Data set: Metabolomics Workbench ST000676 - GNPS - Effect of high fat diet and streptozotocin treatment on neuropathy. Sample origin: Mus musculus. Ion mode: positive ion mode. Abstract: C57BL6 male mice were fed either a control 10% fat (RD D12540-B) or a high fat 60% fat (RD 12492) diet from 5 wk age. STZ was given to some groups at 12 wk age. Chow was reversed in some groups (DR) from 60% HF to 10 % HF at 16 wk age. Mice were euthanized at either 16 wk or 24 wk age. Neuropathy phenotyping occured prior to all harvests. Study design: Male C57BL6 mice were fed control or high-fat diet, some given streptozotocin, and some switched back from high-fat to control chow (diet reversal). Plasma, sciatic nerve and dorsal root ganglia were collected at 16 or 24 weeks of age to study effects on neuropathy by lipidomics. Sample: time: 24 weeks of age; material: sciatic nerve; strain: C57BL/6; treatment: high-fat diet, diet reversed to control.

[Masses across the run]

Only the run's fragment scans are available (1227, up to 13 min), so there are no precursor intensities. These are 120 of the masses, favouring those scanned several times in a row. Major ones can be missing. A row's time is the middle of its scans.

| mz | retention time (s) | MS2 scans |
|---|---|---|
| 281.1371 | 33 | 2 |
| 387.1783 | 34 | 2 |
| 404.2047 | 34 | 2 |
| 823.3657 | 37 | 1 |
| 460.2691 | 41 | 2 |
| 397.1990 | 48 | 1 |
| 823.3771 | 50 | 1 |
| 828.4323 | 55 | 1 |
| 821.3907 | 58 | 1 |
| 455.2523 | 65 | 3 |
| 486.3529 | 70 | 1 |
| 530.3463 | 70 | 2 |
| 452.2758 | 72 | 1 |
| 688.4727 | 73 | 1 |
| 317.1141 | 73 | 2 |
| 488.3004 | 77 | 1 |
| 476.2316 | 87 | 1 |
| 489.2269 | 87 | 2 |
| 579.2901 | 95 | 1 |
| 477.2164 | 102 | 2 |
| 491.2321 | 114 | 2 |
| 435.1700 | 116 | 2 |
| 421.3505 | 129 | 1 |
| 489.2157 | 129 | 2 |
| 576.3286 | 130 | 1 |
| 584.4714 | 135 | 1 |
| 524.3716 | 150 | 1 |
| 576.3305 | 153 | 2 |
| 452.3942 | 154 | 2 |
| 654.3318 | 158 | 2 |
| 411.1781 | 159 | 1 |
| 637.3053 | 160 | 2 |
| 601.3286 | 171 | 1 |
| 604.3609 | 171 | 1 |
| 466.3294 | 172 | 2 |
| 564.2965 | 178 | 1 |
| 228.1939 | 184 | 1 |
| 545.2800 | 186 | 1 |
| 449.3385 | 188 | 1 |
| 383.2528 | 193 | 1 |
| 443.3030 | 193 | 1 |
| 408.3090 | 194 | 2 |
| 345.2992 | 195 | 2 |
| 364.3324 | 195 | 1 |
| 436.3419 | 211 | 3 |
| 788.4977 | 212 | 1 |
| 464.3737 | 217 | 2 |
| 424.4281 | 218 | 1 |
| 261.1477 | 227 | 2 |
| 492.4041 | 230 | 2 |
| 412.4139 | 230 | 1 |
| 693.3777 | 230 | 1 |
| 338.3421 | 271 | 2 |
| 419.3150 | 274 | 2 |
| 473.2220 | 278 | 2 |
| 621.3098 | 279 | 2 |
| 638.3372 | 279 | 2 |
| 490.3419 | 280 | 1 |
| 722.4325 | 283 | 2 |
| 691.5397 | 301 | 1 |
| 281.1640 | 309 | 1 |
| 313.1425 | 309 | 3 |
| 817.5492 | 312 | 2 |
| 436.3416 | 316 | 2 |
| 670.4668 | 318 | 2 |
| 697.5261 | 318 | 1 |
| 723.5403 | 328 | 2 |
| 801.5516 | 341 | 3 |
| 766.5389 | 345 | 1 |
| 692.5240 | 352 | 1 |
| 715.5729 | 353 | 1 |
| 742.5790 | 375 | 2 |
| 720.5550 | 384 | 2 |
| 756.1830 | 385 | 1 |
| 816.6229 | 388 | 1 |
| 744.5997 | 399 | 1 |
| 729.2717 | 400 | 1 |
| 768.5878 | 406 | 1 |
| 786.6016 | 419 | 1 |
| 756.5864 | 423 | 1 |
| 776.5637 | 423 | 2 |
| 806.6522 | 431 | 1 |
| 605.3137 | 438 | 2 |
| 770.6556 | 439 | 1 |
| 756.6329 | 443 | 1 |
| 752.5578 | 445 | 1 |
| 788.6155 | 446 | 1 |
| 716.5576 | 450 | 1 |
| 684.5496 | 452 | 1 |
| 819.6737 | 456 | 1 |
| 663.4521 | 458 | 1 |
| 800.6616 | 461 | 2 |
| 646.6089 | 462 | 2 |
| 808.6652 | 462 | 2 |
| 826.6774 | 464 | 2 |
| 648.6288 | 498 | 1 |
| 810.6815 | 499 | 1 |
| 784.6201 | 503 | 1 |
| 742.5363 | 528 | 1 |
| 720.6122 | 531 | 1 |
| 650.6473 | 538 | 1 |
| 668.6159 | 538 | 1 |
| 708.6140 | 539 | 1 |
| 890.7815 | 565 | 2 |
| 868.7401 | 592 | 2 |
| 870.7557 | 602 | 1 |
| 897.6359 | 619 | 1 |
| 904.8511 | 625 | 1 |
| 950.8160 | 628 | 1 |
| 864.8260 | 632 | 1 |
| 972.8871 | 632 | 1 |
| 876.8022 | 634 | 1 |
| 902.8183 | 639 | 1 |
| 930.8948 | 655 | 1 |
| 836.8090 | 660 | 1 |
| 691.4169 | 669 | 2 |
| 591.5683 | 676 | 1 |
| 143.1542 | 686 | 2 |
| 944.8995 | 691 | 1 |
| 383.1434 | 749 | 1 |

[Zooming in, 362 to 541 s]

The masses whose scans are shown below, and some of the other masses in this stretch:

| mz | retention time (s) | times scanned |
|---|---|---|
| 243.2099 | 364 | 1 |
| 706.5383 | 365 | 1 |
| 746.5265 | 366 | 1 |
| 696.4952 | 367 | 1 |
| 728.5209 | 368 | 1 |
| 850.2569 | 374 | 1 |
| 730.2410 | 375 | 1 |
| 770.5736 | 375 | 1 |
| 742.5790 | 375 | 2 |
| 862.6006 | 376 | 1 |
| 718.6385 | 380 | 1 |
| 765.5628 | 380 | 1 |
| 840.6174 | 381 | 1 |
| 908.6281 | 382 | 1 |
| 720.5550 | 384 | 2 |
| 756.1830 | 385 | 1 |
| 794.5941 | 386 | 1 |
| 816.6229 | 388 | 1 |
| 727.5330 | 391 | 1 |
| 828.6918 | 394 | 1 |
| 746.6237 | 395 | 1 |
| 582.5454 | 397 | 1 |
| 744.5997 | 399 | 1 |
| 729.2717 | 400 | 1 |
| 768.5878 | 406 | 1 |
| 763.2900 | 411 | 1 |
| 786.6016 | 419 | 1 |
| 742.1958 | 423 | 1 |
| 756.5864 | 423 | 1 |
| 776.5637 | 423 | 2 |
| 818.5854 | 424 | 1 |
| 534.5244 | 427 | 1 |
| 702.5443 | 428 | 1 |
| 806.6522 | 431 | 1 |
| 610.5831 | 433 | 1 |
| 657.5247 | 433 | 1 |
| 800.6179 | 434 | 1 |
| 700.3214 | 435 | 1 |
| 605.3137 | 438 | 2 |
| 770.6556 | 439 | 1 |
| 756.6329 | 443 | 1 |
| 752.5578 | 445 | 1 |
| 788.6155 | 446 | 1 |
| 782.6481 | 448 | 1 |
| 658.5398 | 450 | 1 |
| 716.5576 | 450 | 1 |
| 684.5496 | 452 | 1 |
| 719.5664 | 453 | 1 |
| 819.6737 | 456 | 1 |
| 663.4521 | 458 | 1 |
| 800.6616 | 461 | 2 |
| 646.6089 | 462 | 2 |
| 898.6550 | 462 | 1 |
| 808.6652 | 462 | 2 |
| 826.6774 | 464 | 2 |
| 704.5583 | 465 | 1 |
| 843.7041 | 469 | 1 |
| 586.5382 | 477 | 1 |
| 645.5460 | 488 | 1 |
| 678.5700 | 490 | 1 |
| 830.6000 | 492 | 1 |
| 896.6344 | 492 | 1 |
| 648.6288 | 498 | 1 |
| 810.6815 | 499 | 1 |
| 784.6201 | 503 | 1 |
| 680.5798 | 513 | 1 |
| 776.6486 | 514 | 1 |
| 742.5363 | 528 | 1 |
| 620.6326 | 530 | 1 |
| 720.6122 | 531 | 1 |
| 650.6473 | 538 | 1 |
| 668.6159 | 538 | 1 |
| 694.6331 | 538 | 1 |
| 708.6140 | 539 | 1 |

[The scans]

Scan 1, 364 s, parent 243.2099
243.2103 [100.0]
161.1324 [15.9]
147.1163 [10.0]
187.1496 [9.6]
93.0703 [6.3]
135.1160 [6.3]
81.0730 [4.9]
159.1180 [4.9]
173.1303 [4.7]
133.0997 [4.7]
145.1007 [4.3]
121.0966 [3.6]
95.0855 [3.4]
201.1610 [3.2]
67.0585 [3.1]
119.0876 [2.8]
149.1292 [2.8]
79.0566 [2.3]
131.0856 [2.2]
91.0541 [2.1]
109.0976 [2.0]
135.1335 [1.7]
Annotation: Tentative composition C18H27+. This scan alone may not settle the call. Estimated probability 0.83.
Peak formulas, by exact mass:
91.0541 C7H7+
93.0703 C7H9+
95.0855 C7H11+
131.0856 C10H11+
133.0997 C10H13+
135.1160 C10H15+
145.1007 C11H13+ loss of C7H14
147.1163 C11H15+ loss of C7H12
161.1324 C12H17+ loss of C6H10
243.2103 C18H27+ precursor

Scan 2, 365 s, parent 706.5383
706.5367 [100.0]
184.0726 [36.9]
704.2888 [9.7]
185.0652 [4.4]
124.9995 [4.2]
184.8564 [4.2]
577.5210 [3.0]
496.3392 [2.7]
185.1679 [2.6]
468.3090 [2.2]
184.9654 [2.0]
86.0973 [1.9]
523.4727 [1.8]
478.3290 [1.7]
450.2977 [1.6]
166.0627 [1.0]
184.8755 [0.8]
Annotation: phosphatidylcholine; PC 30:0; C38H76NO8P; [M+H]+.
Peak formulas, by exact mass:
86.0973 C5H12N+
124.9995 C2H6O4P+
184.0726 C5H15NO4P+
450.2977 C22H45NO6P+
468.3090 C22H47NO7P+
478.3290 C24H49NO6P+
496.3392 C24H51NO7P+
577.5210 C37H69O4+
706.5367 C38H77NO8P+ precursor

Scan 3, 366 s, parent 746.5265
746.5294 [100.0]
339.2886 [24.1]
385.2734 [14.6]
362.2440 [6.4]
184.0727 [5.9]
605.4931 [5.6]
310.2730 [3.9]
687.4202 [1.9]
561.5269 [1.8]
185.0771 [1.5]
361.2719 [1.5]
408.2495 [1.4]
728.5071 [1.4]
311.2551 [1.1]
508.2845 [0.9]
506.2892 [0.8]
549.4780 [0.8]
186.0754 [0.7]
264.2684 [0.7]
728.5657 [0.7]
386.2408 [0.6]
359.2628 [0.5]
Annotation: A weak lead: PS O-34:2, C40H76NO9P, [M+H]+. Estimated probability 0.56.
Peak formulas, by exact mass:
184.0727 C5H15NO4P+
310.2730 C19H36NO2+
311.2551 C19H35O3+
339.2886 C21H39O3+
361.2719 C23H37O3+
385.2734 C25H37O3+
746.5294 C40H77NO9P+ precursor

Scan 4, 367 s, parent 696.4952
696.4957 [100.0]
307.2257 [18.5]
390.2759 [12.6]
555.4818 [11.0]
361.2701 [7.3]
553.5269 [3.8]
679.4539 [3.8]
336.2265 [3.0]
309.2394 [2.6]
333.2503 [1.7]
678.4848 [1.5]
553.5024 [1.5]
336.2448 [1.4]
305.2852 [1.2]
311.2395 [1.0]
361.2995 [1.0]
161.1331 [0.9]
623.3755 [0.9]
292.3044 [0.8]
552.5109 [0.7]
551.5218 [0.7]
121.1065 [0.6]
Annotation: A weak lead: PE O-34:5, C39H70NO7P, [M+H]+. Estimated probability 0.58.
Peak formulas, by exact mass:
307.2257 C19H31O3+
309.2394 C19H33O3+
336.2265 C16H35NO4P+
361.2701 C23H37O3+
390.2759 C20H41NO4P+
552.5109 C38H66NO+
678.4848 C39H69NO6P+ loss of H2O
696.4957 C39H71NO7P+ precursor

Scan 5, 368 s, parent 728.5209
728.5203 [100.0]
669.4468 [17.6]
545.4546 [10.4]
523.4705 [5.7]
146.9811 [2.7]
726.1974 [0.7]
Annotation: Appears at about the same time as scan 2, and the two masses fit one molecule, C38H76NO8P, as [M+H]+ there and [M+Na]+ here. That would make the ion C38H76NNaO8P+.
Peak formulas, by exact mass:
146.9811 C2H5NaO4P+
669.4468 C35H67NaO8P+ loss of C3H9N
728.5203 C38H76NNaO8P+ precursor

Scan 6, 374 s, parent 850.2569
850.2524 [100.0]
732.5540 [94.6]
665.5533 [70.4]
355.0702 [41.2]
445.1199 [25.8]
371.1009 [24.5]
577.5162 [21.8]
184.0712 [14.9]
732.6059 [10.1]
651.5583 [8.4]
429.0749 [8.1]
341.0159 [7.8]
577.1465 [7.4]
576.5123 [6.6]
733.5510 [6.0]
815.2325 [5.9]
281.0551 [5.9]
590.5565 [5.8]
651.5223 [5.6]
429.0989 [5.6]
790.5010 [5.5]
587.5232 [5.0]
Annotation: Likely siloxane background ion. This scan alone may not settle the call. Estimated probability 0.91.

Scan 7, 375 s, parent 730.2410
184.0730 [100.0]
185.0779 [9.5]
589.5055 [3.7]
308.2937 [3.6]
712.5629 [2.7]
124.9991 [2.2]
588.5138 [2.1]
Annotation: Candidate ion formulas, none certain: C26H45NNaO21+, score 0.19. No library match.

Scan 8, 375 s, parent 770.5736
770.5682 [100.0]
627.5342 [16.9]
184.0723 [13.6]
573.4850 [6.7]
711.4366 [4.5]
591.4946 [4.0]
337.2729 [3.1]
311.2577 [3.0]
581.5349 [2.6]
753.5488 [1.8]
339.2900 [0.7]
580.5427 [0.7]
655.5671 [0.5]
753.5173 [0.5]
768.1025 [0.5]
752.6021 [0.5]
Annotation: Tentative composition C43H81NO8P+. This scan alone may not settle the call. Estimated probability 0.57.
Peak formulas, by exact mass:
184.0723 C5H15NO4P+
311.2577 C19H35O3+
337.2729 C21H37O3+
573.4850 C37H65O4+
591.4946 C37H67O5+
627.5342 C41H71O4+
770.5682 C43H81NO8P+ precursor

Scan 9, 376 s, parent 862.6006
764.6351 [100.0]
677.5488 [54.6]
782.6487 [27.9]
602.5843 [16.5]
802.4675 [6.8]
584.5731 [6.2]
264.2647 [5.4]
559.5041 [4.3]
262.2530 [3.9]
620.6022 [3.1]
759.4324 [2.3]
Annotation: Probably SHexCer 40:2;O2, C46H87NO11S, as [M+H]+. This scan alone may not settle the call. Estimated probability 0.83.
Peak formulas, by exact mass:
559.5041 C37H67O3+
602.5843 C40H76NO2+
764.6351 C46H86NO7+ loss of H2O4S
782.6487 C46H88NO8+ loss of SO3

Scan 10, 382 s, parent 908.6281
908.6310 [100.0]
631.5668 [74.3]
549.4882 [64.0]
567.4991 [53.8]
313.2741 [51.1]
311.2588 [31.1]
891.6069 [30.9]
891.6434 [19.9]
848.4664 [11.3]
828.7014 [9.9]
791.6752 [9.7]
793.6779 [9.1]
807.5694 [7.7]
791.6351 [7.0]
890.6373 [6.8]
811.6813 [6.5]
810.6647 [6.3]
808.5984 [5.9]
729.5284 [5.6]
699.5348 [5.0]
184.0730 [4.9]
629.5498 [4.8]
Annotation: Formula only (level 4): ion C47H90NO15+; adduct uncertain.
Peak formulas, by exact mass:
313.2741 C19H37O3+
549.4882 C35H65O4+
567.4991 C35H67O5+
699.5348 C40H75O9+
891.6069 C47H87O15+ loss of NH3
908.6310 C47H90NO15+ precursor

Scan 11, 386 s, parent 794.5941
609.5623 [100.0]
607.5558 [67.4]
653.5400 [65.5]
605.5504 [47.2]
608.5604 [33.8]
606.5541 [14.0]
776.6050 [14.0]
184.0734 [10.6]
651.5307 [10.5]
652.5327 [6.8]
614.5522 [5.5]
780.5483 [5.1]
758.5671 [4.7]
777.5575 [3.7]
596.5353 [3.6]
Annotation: The ion is best explained as C42H85NO10P+.
Peak formulas, by exact mass:
184.0734 C5H15NO4P+
605.5504 C39H73O4+
608.5604 C38H74NO4+
651.5307 C36H76O7P+
758.5671 C42H81NO8P+ loss of 2 H2O

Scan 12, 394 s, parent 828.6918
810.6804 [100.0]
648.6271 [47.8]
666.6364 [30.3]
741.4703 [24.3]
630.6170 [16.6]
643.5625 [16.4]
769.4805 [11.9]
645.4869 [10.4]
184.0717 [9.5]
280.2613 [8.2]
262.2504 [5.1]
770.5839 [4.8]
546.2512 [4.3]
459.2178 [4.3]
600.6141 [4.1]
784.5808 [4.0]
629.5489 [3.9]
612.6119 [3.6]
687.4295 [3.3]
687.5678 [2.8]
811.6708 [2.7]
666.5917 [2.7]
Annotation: Likely formula C48H93NO9 ([M+H]+, ion C48H94NO9+). Estimated probability 0.89.
Peak formulas, by exact mass:
262.2504 C18H32N+
280.2613 C18H34NO+
630.6170 C42H80NO2+
645.4869 C36H69O9+
648.6271 C42H82NO3+
666.6364 C42H84NO4+
810.6804 C48H92NO8+ loss of H2O

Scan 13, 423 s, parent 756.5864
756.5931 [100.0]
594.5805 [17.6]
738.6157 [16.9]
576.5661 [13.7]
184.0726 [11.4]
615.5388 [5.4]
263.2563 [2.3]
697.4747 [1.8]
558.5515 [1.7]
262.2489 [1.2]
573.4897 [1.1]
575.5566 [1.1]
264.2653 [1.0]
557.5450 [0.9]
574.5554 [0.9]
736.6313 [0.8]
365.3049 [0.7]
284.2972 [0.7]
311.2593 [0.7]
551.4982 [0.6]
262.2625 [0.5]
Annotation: Tentative composition C43H83NO7P+. Estimated probability 0.54.
Peak formulas, by exact mass:
184.0726 C5H15NO4P+
365.3049 C23H41O3+
557.5450 C35H73O4+
574.5554 C38H72NO2+
575.5566 C42H71+
576.5661 C38H74NO2+
594.5805 C38H76NO3+
756.5931 C43H83NO7P+ precursor

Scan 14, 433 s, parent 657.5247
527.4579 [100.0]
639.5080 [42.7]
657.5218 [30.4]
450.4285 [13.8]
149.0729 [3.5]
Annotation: Likely formula C37H72N2O5S ([M+H]+, ion C37H73N2O5S+). Estimated probability 0.96. Likely class: Fatty Acyls.
Peak formulas, by exact mass:
450.4285 C29H56NO2+
639.5080 C37H71N2O4S+ loss of H2O
657.5218 C37H73N2O5S+ precursor
Possible structures for C37H72N2O5S [M+H]+ (probability):
CCCCCCCCCCCCCCCCCCCCCCCCCC(=O)SCCNC(=O)CCNC(=O)C(O)C(C)(C)CO (in silico) (12%)
other (88%)

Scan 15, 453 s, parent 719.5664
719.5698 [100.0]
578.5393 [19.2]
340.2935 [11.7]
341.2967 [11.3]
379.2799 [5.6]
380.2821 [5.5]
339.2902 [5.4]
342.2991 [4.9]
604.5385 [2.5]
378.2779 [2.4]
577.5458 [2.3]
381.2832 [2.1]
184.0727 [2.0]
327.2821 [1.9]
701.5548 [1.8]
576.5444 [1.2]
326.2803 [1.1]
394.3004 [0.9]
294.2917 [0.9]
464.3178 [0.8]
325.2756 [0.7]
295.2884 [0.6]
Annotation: Candidate ion formulas, none certain: C39H80N2O7P+, score 0.32. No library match.

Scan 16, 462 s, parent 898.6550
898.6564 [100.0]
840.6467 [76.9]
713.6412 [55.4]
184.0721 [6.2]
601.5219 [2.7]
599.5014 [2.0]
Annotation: phosphatidylserine; PS 44:3; C50H92NO10P; [M+H]+. Only the total of carbons and double bonds is known.
Peak formulas, by exact mass:
713.6412 C47H85O4+
898.6564 C50H93NO10P+ precursor

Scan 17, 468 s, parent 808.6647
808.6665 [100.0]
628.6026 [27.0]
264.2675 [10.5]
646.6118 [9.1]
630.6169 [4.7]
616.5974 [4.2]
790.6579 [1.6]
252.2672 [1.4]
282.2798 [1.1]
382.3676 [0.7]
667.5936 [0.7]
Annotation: HexCer 18:1;O2/24:2, C48H89NO8, [M+H]+; hexosylceramide by its class-specific fragments. Double-bond positions are not determined.
Peak formulas, by exact mass:
252.2672 C17H34N+
264.2675 C18H34N+
282.2798 C18H36NO+
616.5974 C41H78NO2+
628.6026 C42H78NO2+
630.6169 C42H80NO2+
646.6118 C42H80NO3+
790.6579 C48H88NO7+ loss of H2O
808.6665 C48H90NO8+ precursor

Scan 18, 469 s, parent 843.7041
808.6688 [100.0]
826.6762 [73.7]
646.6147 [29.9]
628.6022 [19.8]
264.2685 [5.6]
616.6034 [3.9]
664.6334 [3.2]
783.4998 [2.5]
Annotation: [M+NH4]+ of HexCer 42:2;O3, C48H91NO9. Estimated probability 0.97.
Peak formulas, by exact mass:
264.2685 C18H34N+
808.6688 C48H90NO8+ loss of H2O + NH3
826.6762 C48H92NO9+ loss of NH3

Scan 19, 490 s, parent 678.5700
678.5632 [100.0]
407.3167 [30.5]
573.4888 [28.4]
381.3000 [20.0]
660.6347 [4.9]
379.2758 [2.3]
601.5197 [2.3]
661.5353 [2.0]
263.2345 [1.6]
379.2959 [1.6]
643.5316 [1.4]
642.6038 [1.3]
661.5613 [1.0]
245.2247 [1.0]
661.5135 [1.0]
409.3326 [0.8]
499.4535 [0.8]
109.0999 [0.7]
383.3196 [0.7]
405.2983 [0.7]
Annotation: Composition C41H76NO6+; not identified further. Estimated probability 0.99.
Peak formulas, by exact mass:
263.2345 C18H31O+
381.3000 C23H41O4+
407.3167 C25H43O4+
601.5197 C39H69O4+ loss of C2H7NO2
643.5316 C41H71O5+ loss of H2O + NH3
661.5353 C41H73O6+ loss of NH3
678.5632 C41H76NO6+ precursor

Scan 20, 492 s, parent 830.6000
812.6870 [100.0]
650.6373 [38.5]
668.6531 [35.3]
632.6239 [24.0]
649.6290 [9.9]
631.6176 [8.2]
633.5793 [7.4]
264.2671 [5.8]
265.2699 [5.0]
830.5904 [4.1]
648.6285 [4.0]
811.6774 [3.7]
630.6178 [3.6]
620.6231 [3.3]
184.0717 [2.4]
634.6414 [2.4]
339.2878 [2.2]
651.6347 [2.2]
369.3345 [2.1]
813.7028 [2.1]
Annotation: Composition C47H86NNaO7P+; not identified further. This ion alone may not settle the call.

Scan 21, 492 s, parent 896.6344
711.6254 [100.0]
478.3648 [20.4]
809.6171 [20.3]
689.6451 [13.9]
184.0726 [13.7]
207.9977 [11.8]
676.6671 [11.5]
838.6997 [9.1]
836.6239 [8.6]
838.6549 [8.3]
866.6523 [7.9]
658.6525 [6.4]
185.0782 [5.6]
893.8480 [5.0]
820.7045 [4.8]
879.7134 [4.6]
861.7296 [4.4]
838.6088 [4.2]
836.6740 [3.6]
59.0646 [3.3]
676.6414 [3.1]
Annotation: [M+H]+ of PS 44:4, C50H90NO10P (rule-based lipid annotation).
Peak formulas, by exact mass:
711.6254 C47H83O4+
809.6171 C50H83NO7+•

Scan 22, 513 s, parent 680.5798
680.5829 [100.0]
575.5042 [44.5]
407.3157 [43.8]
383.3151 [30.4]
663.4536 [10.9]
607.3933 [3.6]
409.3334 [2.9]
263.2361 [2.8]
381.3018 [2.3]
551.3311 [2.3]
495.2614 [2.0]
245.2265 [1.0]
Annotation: Composition C41H78NO6+; not identified further. Estimated probability 1.00.
Peak formulas, by exact mass:
263.2361 C18H31O+
383.3151 C23H43O4+
407.3157 C25H43O4+
680.5829 C41H78NO6+ precursor

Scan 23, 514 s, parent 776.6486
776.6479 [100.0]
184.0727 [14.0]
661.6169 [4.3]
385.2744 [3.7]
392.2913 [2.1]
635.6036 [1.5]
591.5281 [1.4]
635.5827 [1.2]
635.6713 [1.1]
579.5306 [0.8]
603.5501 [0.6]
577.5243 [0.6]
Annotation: Level 3: PC O-36:0 | C44H90NO7P | [M+H]+.
Peak formulas, by exact mass:
184.0727 C5H15NO4P+
579.5306 C37H71O4+
635.6713 C43H87O2+
776.6479 C44H91NO7P+ precursor

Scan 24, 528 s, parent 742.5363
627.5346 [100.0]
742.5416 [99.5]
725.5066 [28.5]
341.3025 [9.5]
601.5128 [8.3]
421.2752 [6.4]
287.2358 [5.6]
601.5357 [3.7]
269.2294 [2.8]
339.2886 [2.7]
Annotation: Precursor loses NH3 to 725.5066. Candidate ion formulas, none certain: C39H78NNaO8P+, score 0.50. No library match.

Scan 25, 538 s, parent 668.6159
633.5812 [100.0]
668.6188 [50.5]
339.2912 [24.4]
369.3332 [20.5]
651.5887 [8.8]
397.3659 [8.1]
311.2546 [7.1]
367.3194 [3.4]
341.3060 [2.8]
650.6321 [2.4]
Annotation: Composition C41H82NO5+; not identified further. Estimated probability 1.00. Likely class: Glycerolipids.
Peak formulas, by exact mass:
311.2546 C19H35O3+
339.2912 C24H37N+•
369.3332 C23H45O3+
397.3659 C25H49O3+
633.5812 C41H77O4+ loss of H2O + NH3
651.5887 C41H79O5+ loss of NH3
668.6188 C41H82NO5+ precursor

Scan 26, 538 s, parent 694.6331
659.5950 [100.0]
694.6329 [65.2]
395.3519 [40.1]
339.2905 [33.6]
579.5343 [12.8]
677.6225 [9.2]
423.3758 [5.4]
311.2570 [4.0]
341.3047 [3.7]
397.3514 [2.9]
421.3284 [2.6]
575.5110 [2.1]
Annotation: Composition C43H84NO5+; not identified further. Estimated probability 1.00. Likely class: Glycerolipids.
Peak formulas, by exact mass:
395.3519 C25H47O3+
579.5343 C37H71O4+
659.5950 C43H79O4+ loss of H2O + NH3
694.6329 C43H84NO5+ precursor

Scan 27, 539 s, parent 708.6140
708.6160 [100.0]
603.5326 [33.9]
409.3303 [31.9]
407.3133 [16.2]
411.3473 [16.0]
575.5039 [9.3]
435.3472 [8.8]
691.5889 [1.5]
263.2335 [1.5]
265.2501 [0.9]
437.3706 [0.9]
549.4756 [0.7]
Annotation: Composition C43H82NO6+; not identified further. Estimated probability 0.98.
Peak formulas, by exact mass:
407.3133 C25H43O4+
409.3303 C25H45O4+
411.3473 C25H47O4+
435.3472 C27H47O4+
603.5326 C39H71O4+
691.5889 C43H79O6+ loss of NH3
708.6160 C43H82NO6+ precursor

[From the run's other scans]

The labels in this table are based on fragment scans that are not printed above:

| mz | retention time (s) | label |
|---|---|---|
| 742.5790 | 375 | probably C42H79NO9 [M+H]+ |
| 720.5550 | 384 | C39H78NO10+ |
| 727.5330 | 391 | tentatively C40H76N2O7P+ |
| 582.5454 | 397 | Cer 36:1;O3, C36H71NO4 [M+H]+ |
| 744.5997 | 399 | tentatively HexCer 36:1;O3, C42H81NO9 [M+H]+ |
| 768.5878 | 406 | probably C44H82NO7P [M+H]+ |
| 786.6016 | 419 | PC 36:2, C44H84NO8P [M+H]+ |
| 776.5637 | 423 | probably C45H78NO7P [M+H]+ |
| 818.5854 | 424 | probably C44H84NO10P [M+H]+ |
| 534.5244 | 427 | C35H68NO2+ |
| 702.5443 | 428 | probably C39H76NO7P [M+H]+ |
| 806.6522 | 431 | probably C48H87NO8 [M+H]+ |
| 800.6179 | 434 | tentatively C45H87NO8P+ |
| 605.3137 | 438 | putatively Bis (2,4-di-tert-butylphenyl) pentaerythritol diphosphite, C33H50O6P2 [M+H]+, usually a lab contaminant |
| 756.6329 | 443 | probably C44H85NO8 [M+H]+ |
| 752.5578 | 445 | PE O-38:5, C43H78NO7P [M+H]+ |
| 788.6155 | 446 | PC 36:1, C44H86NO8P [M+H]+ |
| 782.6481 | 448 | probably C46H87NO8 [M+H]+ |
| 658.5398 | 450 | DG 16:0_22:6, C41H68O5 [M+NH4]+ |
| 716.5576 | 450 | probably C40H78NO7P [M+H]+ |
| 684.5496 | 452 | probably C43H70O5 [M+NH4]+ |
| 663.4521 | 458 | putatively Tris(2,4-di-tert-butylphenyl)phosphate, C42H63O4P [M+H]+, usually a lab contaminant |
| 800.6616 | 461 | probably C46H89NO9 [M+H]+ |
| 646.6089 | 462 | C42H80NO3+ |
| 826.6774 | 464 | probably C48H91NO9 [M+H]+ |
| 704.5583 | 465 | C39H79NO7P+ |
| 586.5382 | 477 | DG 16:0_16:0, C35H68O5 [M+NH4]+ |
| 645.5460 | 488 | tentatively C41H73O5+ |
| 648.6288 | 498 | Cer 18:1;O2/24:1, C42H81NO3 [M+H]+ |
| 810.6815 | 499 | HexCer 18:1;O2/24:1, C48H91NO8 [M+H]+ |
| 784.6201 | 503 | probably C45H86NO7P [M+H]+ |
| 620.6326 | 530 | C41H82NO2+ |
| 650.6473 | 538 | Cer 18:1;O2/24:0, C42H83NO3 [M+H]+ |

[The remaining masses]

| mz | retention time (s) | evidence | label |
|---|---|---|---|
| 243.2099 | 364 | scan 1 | tentatively C18H27+ |
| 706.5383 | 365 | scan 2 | PC 30:0, C38H76NO8P [M+H]+ |
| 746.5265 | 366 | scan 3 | tentatively PS O-34:2, C40H76NO9P [M+H]+ |
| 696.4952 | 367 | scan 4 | tentatively PE O-34:5, C39H70NO7P [M+H]+ |
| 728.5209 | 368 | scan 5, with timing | probably [M+Na]+ of the molecule that gives 706.5383 (PC 30:0) |
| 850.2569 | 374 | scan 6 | probably a siloxane background ion |
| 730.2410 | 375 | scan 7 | no label |
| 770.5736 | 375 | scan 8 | tentatively C43H81NO8P+ |
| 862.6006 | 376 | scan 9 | likely SHexCer 40:2;O2, C46H87NO11S [M+H]+ |
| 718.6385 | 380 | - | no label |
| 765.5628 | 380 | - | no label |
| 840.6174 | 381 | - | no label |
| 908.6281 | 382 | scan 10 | C47H90NO15+ |
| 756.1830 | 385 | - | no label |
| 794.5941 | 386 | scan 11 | C42H85NO10P+ |
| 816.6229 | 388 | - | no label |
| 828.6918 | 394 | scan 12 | probably C48H93NO9 [M+H]+ |
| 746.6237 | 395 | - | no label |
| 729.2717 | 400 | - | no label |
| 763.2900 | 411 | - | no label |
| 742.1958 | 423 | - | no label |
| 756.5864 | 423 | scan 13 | tentatively C43H83NO7P+ |
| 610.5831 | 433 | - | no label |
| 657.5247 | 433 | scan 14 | probably C37H72N2O5S [M+H]+ |
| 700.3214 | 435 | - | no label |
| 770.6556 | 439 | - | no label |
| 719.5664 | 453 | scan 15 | no label |
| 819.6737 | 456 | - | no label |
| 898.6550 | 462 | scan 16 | PS 44:3, C50H92NO10P [M+H]+ |
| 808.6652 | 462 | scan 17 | HexCer 18:1;O2/24:2, C48H89NO8 [M+H]+ |
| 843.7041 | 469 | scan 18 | HexCer 42:2;O3, C48H91NO9 [M+NH4]+ |
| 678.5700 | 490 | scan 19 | C41H76NO6+ |
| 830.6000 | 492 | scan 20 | probably C47H86NNaO7P+ |
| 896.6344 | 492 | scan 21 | PS 44:4, C50H90NO10P [M+H]+ |
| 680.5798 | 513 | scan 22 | C41H78NO6+ |
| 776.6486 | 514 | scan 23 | PC O-36:0, C44H90NO7P [M+H]+ |
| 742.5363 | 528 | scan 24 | no label |
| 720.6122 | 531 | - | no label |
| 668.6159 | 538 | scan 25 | C41H82NO5+ |
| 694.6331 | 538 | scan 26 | C43H84NO5+ |
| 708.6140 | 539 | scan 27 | C43H82NO6+ |

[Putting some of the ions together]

- At 365 s, 2 masses probably come from one molecule, PC 30:0 (C38H76NO8P): 706.5383 [M+H]+ and 728.5209 [M+Na]+.